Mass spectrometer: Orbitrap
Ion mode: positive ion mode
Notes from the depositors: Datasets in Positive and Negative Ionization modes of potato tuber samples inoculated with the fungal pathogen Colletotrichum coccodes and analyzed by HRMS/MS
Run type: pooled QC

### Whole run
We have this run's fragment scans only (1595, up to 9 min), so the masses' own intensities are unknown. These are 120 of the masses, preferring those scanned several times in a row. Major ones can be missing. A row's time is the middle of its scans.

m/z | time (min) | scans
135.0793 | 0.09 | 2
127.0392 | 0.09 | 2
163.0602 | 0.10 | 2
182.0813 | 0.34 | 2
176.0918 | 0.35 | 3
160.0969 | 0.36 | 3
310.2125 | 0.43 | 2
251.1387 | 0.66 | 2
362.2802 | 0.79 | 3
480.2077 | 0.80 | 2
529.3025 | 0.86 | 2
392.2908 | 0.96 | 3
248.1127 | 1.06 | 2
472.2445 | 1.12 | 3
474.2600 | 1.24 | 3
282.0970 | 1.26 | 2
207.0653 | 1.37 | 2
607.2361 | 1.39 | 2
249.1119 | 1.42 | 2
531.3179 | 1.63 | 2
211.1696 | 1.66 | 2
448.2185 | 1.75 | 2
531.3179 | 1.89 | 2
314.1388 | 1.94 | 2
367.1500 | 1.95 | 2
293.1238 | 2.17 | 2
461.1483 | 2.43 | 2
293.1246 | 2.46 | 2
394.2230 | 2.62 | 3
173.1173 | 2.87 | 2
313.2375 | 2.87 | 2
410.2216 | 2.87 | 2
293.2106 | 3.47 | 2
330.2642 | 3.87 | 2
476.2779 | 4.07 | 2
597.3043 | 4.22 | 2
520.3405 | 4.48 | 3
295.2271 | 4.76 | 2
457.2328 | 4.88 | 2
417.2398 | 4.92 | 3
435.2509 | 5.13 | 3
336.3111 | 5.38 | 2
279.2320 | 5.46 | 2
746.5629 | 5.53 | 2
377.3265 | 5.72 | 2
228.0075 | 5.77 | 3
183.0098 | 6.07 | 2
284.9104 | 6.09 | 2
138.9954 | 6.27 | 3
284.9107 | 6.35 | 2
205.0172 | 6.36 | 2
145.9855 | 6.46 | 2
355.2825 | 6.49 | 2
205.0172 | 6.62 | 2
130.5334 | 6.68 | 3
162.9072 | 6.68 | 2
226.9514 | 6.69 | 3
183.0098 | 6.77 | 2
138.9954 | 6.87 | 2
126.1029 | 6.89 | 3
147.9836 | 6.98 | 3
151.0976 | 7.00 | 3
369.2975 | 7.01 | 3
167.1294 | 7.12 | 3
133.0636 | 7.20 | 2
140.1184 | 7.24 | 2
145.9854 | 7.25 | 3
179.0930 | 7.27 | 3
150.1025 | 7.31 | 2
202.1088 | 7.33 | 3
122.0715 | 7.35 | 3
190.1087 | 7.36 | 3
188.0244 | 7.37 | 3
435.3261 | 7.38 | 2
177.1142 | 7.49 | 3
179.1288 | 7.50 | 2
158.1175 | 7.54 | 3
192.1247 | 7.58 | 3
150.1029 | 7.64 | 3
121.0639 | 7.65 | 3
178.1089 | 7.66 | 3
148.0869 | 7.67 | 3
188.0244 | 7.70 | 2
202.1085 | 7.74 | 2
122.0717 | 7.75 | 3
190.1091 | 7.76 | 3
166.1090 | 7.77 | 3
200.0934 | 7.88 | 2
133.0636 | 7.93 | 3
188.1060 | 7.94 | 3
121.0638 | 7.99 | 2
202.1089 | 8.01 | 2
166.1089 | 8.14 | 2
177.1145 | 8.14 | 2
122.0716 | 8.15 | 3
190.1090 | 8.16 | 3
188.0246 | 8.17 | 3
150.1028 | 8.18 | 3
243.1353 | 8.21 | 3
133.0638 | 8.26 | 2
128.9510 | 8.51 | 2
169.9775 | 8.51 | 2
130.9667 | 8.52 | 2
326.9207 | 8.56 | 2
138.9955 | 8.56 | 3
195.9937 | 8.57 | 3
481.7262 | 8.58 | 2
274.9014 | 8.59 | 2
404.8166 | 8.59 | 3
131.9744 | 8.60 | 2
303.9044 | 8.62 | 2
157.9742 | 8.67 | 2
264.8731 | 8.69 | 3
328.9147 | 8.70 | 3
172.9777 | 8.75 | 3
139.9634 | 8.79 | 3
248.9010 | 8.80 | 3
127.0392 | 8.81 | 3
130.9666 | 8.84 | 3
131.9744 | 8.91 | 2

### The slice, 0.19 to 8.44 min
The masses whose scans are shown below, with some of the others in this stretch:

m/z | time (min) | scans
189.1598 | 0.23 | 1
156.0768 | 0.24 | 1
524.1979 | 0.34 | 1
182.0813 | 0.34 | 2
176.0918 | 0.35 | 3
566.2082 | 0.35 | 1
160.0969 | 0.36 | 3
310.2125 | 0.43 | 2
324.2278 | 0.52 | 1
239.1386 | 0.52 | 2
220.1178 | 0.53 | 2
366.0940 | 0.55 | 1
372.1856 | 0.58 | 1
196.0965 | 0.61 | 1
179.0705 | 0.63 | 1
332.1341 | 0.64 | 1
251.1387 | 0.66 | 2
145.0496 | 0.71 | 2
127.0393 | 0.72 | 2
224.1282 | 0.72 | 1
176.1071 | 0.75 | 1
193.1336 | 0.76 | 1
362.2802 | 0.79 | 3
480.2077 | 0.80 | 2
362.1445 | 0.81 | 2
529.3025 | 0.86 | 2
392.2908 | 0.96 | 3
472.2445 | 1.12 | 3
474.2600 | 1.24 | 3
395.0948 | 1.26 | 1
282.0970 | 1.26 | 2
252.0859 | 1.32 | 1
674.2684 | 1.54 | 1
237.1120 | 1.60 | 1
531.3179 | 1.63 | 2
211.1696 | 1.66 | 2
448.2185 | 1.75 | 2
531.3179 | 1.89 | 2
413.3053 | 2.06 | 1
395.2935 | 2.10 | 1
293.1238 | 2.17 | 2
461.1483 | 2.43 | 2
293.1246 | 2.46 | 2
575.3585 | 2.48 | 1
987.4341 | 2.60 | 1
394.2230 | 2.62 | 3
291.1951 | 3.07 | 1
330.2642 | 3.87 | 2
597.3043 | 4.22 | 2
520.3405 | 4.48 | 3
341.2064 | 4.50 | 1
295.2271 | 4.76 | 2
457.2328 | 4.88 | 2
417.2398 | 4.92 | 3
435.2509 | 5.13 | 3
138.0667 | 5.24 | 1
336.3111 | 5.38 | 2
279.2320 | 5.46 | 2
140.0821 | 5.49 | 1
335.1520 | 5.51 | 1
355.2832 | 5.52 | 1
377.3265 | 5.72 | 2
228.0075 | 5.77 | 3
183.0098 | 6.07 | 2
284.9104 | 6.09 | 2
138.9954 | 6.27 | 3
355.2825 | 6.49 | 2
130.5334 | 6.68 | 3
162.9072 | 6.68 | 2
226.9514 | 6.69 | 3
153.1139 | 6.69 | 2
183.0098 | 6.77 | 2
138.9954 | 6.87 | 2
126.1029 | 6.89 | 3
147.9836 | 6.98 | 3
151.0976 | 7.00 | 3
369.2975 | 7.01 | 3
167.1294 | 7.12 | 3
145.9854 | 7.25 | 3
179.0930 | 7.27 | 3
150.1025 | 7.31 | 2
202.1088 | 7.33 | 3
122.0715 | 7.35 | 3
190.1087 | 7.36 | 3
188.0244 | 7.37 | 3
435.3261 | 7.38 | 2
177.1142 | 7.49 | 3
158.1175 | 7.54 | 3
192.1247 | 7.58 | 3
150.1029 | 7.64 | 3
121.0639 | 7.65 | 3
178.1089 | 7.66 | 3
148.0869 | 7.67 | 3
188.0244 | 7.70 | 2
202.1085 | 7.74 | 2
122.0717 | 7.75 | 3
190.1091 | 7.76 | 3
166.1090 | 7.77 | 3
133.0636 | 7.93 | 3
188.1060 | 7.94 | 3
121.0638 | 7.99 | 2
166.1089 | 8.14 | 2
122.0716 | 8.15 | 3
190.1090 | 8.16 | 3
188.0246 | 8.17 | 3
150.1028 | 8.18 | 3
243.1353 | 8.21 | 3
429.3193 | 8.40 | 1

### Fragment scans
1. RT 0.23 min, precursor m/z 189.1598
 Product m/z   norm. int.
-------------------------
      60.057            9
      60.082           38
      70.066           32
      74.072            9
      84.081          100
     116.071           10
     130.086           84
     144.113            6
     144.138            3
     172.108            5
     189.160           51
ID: Composition C9H21N2O2+; not identified further. Class: Carboxylic acids and derivatives.
Peaks: 60.082 C3H10N+; 70.066 C4H8N+; 84.081 C5H10N+; 116.071 C5H10NO2+; 130.086 C6H12NO2+; 189.160 C9H21N2O2+ precursor

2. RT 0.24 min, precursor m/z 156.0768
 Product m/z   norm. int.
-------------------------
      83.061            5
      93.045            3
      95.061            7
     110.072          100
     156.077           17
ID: Putatively histidine (C6H9N3O2, [M+H]+): NC(Cc1cnc[nH]1)C(=O)O. Compound class: Carboxylic acids and derivatives.
Peaks: 83.061 C4H7N2+ from *Cc1cnc[nH]1; 93.045 C5H5N2+; 95.061 C5H7N2+; 110.072 C5H8N3+ histidine immonium; 156.077 C6H10N3O2+ precursor

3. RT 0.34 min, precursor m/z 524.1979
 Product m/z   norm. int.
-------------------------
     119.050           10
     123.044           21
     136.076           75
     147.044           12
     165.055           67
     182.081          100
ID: Precursor ion composition C21H34NO14+; no structure assigned.
Peaks: 119.050 C8H7O+; 123.044 C7H7O2+; 147.044 C9H7O2+; 165.055 C9H9O3+; 182.081 C9H12NO3+

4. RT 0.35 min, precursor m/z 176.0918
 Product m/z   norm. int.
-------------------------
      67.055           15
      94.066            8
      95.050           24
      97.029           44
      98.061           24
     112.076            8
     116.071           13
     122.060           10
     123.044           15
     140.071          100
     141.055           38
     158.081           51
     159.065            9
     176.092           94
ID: Ion C7H14NO4+, likely [M+H]+ of C7H13NO4; structure open.
Peaks: 67.055 C5H7+; 94.066 C6H8N+; 95.050 C6H7O+; 97.029 C5H5O2+; 98.061 C5H8NO+; 112.076 C6H10NO+; 116.071 C5H10NO2+; 122.060 C7H8NO+; 123.044 C7H7O2+; 140.071 C7H10NO2+; 141.055 C7H9O3+; 158.081 C7H12NO3+; 159.065 C7H11O4+; 176.092 C7H14NO4+ precursor
Ranked candidates for C7H13NO4 [M+H]+: Calistegin B2, OC1C2CCC(O)(N2)C(O)C1O 7%; 3,5-dihydroxy-7-iminoheptanoic acid, N=CCC(O)CC(O)CC(=O)O 6%; something else 87%

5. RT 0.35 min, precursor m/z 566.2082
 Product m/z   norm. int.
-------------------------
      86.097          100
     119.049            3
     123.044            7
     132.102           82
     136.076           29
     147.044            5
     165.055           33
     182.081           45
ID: Formula only (level 4): ion C23H36NO15+; adduct uncertain.
Peaks: 123.044 C7H7O2+; 147.044 C9H7O2+; 165.055 C9H9O3+; 182.081 C9H12NO3+

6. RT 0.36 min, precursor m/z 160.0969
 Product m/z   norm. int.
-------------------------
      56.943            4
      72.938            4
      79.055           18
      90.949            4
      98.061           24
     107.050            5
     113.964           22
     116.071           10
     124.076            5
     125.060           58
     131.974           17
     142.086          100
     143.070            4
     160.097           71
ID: Best ion formula, uncertain: C7H14NO3+.
Peaks: 79.055 C6H7+; 98.061 C5H8NO+; 107.050 C7H7O+; 116.071 C5H10NO2+; 124.076 C7H10NO+; 125.060 C7H9O2+; 142.086 C7H12NO2+; 160.097 C7H14NO3+ precursor

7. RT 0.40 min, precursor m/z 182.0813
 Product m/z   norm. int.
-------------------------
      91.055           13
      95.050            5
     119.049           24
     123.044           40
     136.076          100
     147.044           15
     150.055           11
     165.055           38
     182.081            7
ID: Composition C9H12NO3+; not identified further. Class: Carboxylic acids and derivatives.
Peaks: 91.055 C7H7+; 95.050 C6H7O+; 119.049 C8H7O+; 123.044 C7H7O2+; 136.076 C8H10NO+; 147.044 C9H7O2+; 150.055 C8H8NO2+; 165.055 C9H9O3+; 182.081 C9H12NO3+ precursor

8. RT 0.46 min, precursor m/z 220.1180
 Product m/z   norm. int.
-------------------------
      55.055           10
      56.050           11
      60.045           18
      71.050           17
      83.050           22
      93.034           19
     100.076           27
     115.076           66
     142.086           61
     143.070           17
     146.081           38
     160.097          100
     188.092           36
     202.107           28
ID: Ion C9H18NO5+, likely [M+H]+ of C9H17NO5; structure open.
Peaks: 55.055 C4H7+; 56.050 C3H6N+; 60.045 C2H6NO+; 71.050 C4H7O+; 83.050 C5H7O+; 93.034 C6H5O+; 100.076 C5H10NO+; 115.076 C6H11O2+; 142.086 C7H12NO2+; 143.070 C7H11O3+; 146.081 C6H12NO3+; 160.097 C7H14NO3+; 188.092 C8H14NO4+; 202.107 C9H16NO4+

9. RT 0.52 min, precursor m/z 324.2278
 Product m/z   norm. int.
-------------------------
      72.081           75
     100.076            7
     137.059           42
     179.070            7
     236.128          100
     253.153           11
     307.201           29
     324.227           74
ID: Ion C17H30N3O3+, likely [M+H]+ of C17H29N3O3; structure open.

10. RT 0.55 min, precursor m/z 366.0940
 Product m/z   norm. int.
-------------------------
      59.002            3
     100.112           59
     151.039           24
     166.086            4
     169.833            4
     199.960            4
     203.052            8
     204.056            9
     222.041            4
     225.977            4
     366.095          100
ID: Formula candidates: C16H20N3O3S2+, score 0.77; C15H16N3O8+, score 0.22. If right, neutral C16H19N3O3S2, [M+H]+. If C16H20N3O3S2+: assigned product ions: 222.041 C11H12NS2+, 166.086 C9H12NO2+, 151.039 C8H7O3+, 100.112 C6H14N+. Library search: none.

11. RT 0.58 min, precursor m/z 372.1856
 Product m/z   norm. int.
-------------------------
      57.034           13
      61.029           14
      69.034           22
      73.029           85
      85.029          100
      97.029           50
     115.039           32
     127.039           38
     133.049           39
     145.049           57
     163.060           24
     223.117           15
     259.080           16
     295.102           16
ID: Ion C14H30NO10+, likely [M+NH4]+ of C14H26O10; structure open. Class: Organooxygen compounds.
Peaks: 57.034 C3H5O+; 61.029 C2H5O2+; 69.034 C4H5O+; 73.029 C3H5O2+; 85.029 C4H5O2+; 97.029 C5H5O2+; 115.039 C5H7O3+; 127.039 C6H7O3+; 133.049 C5H9O4+; 145.049 C6H9O4+; 163.060 C6H11O5+; 295.102 C11H19O9+
Ranked candidates for C14H26O10 [M+NH4]+: CCCOC1OC(COC2OCC(O)C(O)C2O)C(O)C(O)C1O 16%; CC(C)OC1OC(COC2OCC(O)C(O)C2O)C(O)C(O)C1O 4%; CC(C)OC1OC(COC2OCC(O)(CO)C2O)C(O)C(O)C1O 3%; something else 77%

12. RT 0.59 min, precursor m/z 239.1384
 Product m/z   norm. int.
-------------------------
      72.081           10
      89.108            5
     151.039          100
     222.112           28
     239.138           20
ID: Ion C12H19N2O3+, likely [M+H]+ of C12H18N2O3; structure open.
Peaks: 72.081 C4H10N+; 89.108 C4H13N2+; 151.039 C8H7O3+; 239.138 C12H19N2O3+ precursor
Ranked candidates for C12H18N2O3 [M+H]+: COc1cc(C(=O)NCCCCN)ccc1O (in silico) 21%; something else 79%

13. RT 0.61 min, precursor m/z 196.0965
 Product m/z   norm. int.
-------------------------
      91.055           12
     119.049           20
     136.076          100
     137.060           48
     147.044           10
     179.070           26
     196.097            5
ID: Level 2: Tyrosine methyl ester | C10H13NO3 | [M+H]+ | O=C(OC)C(N)Cc1ccc(O)cc1. Belongs to Organic acids and derivatives / Carboxylic acids and derivatives.
Peaks: 91.055 C7H7+ benzyl/tropylium; 119.049 C8H7O+; 136.076 C8H10NO+ tyrosine immonium; 137.060 C8H9O2+; 147.044 C9H7O2+; 179.070 C10H11O3+; 196.097 C10H14NO3+ precursor

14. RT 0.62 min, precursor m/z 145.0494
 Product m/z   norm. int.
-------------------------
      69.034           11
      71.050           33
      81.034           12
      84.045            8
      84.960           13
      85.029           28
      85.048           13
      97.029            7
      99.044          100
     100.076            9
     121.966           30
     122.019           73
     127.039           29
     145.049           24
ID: Composition C6H9O4+; not identified further.
Peaks: 69.034 C4H5O+; 71.050 C4H7O+; 81.034 C5H5O+; 85.029 C4H5O2+; 97.029 C5H5O2+; 99.044 C5H7O2+; 127.039 C6H7O3+; 145.049 C6H9O4+ precursor

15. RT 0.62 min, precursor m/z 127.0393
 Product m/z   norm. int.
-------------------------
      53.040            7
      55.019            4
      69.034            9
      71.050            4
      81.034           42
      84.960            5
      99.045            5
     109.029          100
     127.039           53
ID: Composition C6H7O3+; not identified further.
Peaks: 53.040 C4H5+; 69.034 C4H5O+; 71.050 C4H7O+; 81.034 C5H5O+; 99.045 C5H7O2+; 109.029 C6H5O2+; 127.039 C6H7O3+ precursor

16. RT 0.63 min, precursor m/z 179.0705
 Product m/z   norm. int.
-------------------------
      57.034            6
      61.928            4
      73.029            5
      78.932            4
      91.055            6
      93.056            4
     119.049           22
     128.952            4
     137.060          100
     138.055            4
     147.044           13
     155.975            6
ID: Comes out with scan 13, and the two masses fit one molecule, C10H13NO3, as [M+H]+ there and [M+H-NH3]+ here. That would make the ion C10H11O3+.
Peaks: 57.034 C3H5O+; 73.029 C3H5O2+; 91.055 C7H7+; 119.049 C8H7O+; 137.060 C8H9O2+; 147.044 C9H7O2+

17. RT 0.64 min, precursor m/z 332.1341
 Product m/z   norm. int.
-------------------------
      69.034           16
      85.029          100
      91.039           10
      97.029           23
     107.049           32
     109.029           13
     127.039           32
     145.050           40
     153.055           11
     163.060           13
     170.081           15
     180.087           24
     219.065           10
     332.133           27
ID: Composition C14H22NO8+; not identified further. Class: Organooxygen compounds.
Peaks: 69.034 C4H5O+; 85.029 C4H5O2+; 91.039 C3H7O3+; 97.029 C5H5O2+; 107.049 C7H7O+; 109.029 C6H5O2+; 127.039 C6H7O3+; 145.050 C6H9O4+; 153.055 C8H9O3+; 163.060 C6H11O5+; 170.081 C8H12NO3+; 180.087 C6H14NO5+; 219.065 C12H11O4+; 332.133 C14H22NO8+ precursor

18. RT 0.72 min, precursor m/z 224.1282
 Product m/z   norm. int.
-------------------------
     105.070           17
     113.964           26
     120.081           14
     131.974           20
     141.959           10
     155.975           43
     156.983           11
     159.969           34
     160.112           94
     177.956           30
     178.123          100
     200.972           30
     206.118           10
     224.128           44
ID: Composition C12H18NO3+; not identified further. Class: Carboxylic acids and derivatives.
Peaks: 105.070 C8H9+; 120.081 C8H10N+; 160.112 C11H14N+; 178.123 C11H16NO+; 206.118 C12H16NO2+; 224.128 C12H18NO3+ precursor

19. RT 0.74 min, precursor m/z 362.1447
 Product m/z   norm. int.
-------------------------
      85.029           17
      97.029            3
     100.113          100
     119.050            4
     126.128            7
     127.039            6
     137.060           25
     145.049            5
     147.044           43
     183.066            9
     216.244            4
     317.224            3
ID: Composition C15H24NO9+; not identified further.
Peaks: 85.029 C4H5O2+; 127.039 C6H7O3+; 137.060 C8H9O2+; 145.049 C6H9O4+; 147.044 C9H7O2+; 183.066 C9H11O4+

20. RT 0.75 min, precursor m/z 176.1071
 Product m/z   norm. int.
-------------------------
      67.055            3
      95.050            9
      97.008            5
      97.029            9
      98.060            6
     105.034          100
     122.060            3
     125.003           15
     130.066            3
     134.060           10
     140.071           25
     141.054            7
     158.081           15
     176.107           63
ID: Best ion formula, uncertain: C11H14NO+.
Peaks: 95.050 C6H7O+; 98.060 C5H8NO+; 105.034 C7H5O+; 134.060 C8H8NO+; 176.107 C11H14NO+ precursor

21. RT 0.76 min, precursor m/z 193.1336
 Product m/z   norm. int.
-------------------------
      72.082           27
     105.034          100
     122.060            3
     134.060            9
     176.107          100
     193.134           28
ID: [M+H]+ of C11H16N2O; best candidate, uncertain: Aminobutyl benzamide, NCCCCNC(=O)c1ccccc1. Class: Benzene and substituted derivatives.
Peaks: 72.082 C4H10N+; 105.034 C7H5O+; 134.060 C8H8NO+; 176.107 C11H14NO+; 193.134 C11H17N2O+ precursor
Ranked candidates for C11H16N2O [M+H]+: Aminobutyl benzamide, NCCCCNC(=O)c1ccccc1 68%; something else 32%

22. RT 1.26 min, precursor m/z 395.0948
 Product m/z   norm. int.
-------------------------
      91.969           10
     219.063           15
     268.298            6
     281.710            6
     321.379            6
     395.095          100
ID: Best ion formula, uncertain: C16H20NaO10+.

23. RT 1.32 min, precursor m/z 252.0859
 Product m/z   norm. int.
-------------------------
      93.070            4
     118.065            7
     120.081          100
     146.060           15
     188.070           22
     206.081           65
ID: [M+H]+ of C12H13NO5, probably n-carboxyacetyl-d-phenylalanine, O=C(O)CC(=O)NC(Cc1ccccc1)C(=O)O. Class: Carboxylic acids and derivatives.
Peaks: 118.065 C8H8N+; 120.081 C8H10N+ phenylalanine immonium; 146.060 C9H8NO+; 206.081 C11H12NO3+
Ranked candidates for C12H13NO5 [M+H]+: n-carboxyacetyl-d-phenylalanine, O=C(O)CC(=O)NC(Cc1ccccc1)C(=O)O 75%; something else 25%

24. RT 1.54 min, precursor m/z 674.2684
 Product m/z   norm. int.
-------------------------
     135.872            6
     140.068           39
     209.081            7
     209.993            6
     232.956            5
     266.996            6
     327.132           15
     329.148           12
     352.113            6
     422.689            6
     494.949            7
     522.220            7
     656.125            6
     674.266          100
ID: Formula candidates: C34H41N3NaO10+, score 0.23. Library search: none.

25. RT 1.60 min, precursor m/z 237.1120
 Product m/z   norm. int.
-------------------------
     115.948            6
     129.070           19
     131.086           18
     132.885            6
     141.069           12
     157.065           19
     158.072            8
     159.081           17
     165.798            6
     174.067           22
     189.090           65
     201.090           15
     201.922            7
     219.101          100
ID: Composition C13H17O4+; not identified further. This scan alone may not settle the call.

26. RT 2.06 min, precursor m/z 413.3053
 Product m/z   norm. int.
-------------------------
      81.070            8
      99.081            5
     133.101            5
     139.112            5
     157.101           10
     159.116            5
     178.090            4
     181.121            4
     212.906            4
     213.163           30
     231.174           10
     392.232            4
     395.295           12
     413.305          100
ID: Best ion formula, uncertain: C27H41O3+.

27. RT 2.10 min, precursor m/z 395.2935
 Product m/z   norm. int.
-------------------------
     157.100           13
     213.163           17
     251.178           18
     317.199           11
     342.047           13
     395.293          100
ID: Best ion formula, uncertain: C27H39O2+. This scan alone may not settle the call.

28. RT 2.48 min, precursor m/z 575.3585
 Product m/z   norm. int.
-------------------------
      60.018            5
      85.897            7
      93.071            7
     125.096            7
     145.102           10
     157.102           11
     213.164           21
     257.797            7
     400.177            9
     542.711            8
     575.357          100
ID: Best ion formula, uncertain: C33H51O8+. This scan alone may not settle the call.
Peaks: 93.071 C7H9+; 125.096 C8H13O+; 145.102 C11H13+; 157.102 C12H13+; 213.164 C16H21+; 575.357 C33H51O8+ precursor

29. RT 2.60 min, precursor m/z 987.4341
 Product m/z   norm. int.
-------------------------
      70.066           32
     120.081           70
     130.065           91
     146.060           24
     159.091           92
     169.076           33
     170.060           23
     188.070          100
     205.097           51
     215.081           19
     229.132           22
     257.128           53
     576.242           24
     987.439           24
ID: Best ion formula, uncertain: C51H59N10O11+.
Peaks: 70.066 C4H8N+; 120.081 C8H10N+; 130.065 C9H8N+; 146.060 C9H8NO+; 159.091 C10H11N2+; 169.076 C11H9N2+; 170.060 C11H8NO+; 188.070 C11H10NO2+; 205.097 C11H13N2O2+; 215.081 C12H11N2O2+; 229.132 C12H15N5+•; 257.128 C13H15N5O+•; 987.439 C51H59N10O11+ precursor

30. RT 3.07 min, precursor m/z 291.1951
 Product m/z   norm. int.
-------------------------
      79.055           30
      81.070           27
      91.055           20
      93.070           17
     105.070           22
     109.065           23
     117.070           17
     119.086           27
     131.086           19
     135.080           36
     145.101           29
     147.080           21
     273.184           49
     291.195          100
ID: Composition C18H27O3+; not identified further.
Peaks: 79.055 C6H7+; 81.070 C6H9+; 91.055 C7H7+; 93.070 C7H9+; 105.070 C8H9+; 109.065 C7H9O+; 117.070 C9H9+; 119.086 C9H11+; 131.086 C10H11+; 135.080 C9H11O+; 145.101 C11H13+; 147.080 C10H11O+; 291.195 C18H27O3+ precursor

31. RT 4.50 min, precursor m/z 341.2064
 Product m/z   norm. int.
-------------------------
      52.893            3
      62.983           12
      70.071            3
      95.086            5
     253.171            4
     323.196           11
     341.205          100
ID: Precursor loses H2O to 323.196. Fragments with one fitting formula: 95.086 C7H11+. No formula scored well. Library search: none.

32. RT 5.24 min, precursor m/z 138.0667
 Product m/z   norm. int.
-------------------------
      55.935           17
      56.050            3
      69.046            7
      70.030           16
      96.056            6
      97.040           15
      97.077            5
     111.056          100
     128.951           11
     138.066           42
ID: Ion C6H8N3O+, likely [M+H]+ of C6H7N3O; structure open.
Peaks: 69.046 C3H5N2+; 70.030 C3H4NO+; 96.056 C4H6N3+; 97.040 C4H5N2O+; 111.056 C5H7N2O+; 138.066 C6H8N3O+ precursor
Ranked candidates for C6H7N3O [M+H]+: N,N-bis(cyanomethyl)acetamide, CC(=O)N(CC#N)CC#N 7%; 2-[cyanomethyl(2-oxoethyl)amino]acetonitrile, N#CCN(CC#N)CC=O 4%; something else 89%

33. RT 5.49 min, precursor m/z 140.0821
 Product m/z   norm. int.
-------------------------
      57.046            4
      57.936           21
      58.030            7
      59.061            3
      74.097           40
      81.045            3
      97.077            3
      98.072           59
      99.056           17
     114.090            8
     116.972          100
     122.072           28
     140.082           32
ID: Ion C6H10N3O+, likely [M+H]+ of C6H9N3O; structure open.

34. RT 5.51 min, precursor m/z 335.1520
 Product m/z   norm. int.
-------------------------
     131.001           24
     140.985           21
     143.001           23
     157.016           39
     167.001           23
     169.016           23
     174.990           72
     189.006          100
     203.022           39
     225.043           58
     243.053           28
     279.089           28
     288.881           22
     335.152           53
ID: Reads as nickel adduct ion (NiC18H29O2+).

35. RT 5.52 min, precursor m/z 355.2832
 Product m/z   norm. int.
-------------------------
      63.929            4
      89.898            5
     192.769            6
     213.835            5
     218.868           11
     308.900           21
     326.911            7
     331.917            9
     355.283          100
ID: Composition C19H40NaO4+; not identified further. Another ion of the same compound would help confirm this.

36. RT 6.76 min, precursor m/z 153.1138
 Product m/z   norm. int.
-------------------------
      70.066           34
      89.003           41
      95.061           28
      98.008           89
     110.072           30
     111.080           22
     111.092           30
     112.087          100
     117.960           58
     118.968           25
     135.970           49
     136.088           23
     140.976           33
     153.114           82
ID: Composition C7H13N4+; not identified further. This scan alone may not settle the call.

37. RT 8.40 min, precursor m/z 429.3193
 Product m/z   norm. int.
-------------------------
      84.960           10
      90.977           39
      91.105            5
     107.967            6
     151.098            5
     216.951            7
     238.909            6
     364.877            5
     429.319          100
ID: Best ion formula, uncertain: C22H46NaO6+. Another ion of the same compound would help confirm this.

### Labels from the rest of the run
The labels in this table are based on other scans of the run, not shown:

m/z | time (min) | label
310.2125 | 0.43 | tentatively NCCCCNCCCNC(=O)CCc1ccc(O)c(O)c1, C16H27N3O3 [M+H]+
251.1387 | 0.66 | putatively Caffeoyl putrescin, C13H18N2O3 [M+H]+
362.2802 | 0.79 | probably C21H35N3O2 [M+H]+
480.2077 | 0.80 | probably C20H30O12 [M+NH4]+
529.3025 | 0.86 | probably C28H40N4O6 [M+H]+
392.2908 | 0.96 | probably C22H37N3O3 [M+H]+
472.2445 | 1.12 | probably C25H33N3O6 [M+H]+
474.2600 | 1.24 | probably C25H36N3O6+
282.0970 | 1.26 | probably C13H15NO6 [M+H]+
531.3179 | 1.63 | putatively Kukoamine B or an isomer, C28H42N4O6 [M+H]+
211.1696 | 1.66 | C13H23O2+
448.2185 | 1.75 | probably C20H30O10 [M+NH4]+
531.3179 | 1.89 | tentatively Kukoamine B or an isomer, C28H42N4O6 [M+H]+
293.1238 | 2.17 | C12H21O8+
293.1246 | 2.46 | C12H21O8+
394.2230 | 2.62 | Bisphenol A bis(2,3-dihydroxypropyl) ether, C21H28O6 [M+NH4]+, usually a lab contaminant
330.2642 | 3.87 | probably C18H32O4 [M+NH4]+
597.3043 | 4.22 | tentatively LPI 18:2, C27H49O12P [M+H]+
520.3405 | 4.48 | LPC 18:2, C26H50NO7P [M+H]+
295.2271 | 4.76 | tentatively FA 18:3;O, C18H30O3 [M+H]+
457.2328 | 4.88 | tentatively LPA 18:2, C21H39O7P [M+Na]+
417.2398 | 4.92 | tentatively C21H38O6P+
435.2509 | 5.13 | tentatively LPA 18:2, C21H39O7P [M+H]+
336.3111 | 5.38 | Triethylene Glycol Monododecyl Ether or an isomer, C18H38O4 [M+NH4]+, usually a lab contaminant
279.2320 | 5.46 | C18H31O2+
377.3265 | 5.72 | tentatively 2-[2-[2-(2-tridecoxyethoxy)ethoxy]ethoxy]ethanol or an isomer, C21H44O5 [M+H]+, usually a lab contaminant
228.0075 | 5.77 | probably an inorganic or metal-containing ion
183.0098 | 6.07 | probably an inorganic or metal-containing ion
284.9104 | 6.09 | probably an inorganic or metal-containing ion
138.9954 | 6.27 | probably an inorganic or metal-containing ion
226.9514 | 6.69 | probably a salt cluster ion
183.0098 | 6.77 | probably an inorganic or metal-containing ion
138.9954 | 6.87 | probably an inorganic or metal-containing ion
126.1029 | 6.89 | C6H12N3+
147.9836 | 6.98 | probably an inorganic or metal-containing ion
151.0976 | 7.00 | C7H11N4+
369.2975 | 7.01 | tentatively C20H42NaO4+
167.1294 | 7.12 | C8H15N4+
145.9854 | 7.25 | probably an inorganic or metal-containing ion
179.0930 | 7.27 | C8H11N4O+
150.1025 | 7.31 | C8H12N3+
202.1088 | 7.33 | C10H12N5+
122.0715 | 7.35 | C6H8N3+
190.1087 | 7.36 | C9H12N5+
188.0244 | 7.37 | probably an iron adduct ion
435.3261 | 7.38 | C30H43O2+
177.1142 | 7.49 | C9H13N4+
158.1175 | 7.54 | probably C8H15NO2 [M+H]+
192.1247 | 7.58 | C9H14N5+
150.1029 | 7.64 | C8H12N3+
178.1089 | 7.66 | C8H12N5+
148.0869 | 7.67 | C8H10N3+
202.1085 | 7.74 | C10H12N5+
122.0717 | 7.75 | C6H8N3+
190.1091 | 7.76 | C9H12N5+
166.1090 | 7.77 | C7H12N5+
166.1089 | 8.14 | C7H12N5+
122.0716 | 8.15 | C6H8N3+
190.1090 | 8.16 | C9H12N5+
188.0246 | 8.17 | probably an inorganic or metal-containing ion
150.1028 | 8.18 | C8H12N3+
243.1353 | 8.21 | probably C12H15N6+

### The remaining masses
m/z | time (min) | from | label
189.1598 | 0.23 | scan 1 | C9H21N2O2+
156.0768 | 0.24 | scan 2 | putatively histidine, C6H9N3O2 [M+H]+
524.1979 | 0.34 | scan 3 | C21H34NO14+
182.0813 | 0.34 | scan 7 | C9H12NO3+
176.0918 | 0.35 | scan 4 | probably C7H13NO4 [M+H]+
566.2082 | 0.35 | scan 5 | C23H36NO15+
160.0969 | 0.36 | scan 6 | tentatively C7H14NO3+
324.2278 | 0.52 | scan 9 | probably C17H29N3O3 [M+H]+
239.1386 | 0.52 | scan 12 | probably C12H18N2O3 [M+H]+
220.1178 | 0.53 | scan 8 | probably C9H17NO5 [M+H]+
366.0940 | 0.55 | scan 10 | unknown
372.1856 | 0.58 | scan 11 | probably C14H26O10 [M+NH4]+
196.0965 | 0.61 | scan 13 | putatively Tyrosine methyl ester, C10H13NO3 [M+H]+
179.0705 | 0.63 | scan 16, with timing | probably [M+H-NH3]+ of the molecule that gives 196.0965 (putatively Tyrosine methyl ester)
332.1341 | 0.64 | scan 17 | C14H22NO8+
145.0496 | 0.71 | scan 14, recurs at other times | C6H9O4+ (perhaps background, or a peak's tail)
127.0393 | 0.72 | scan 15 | C6H7O3+
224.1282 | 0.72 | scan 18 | C12H18NO3+
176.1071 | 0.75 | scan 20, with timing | probably [M+H-NH3]+ of the molecule that gives 193.1336 (tentatively Aminobutyl benzamide)
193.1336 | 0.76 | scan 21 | tentatively Aminobutyl benzamide, C11H16N2O [M+H]+
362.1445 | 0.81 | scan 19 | C15H24NO9+
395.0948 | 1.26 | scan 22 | tentatively C16H20NaO10+
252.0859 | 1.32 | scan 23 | likely n-carboxyacetyl-d-phenylalanine, C12H13NO5 [M+H]+
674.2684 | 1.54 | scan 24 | unknown
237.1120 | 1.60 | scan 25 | probably C13H17O4+
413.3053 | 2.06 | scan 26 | tentatively C27H41O3+
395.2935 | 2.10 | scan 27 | tentatively C27H39O2+
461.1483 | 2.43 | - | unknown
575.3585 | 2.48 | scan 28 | tentatively C33H51O8+
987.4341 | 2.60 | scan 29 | tentatively C51H59N10O11+
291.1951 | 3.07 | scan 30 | C18H27O3+
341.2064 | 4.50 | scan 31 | unknown
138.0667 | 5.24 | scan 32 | probably C6H7N3O [M+H]+
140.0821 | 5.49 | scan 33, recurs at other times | probably C6H9N3O [M+H]+ (perhaps background, or a peak's tail)
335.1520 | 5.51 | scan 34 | probably a nickel adduct ion
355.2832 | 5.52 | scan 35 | probably C19H40NaO4+
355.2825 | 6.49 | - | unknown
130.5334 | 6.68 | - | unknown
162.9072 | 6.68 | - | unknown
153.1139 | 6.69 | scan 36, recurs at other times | probably C7H13N4+ (perhaps background, or a peak's tail)
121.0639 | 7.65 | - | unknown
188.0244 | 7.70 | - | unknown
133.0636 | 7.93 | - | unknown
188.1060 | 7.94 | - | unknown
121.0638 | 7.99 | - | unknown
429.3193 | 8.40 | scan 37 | tentatively C22H46NaO6+

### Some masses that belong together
- At 0.61 min, 2 masses probably come from one molecule, putatively Tyrosine methyl ester (C10H13NO3): 196.0965 [M+H]+ and 179.0705 [M+H-NH3]+.
- At 0.76 min, 2 masses probably come from one molecule, tentatively Aminobutyl benzamide (C11H16N2O): 193.1336 [M+H]+ and 176.1071 [M+H-NH3]+.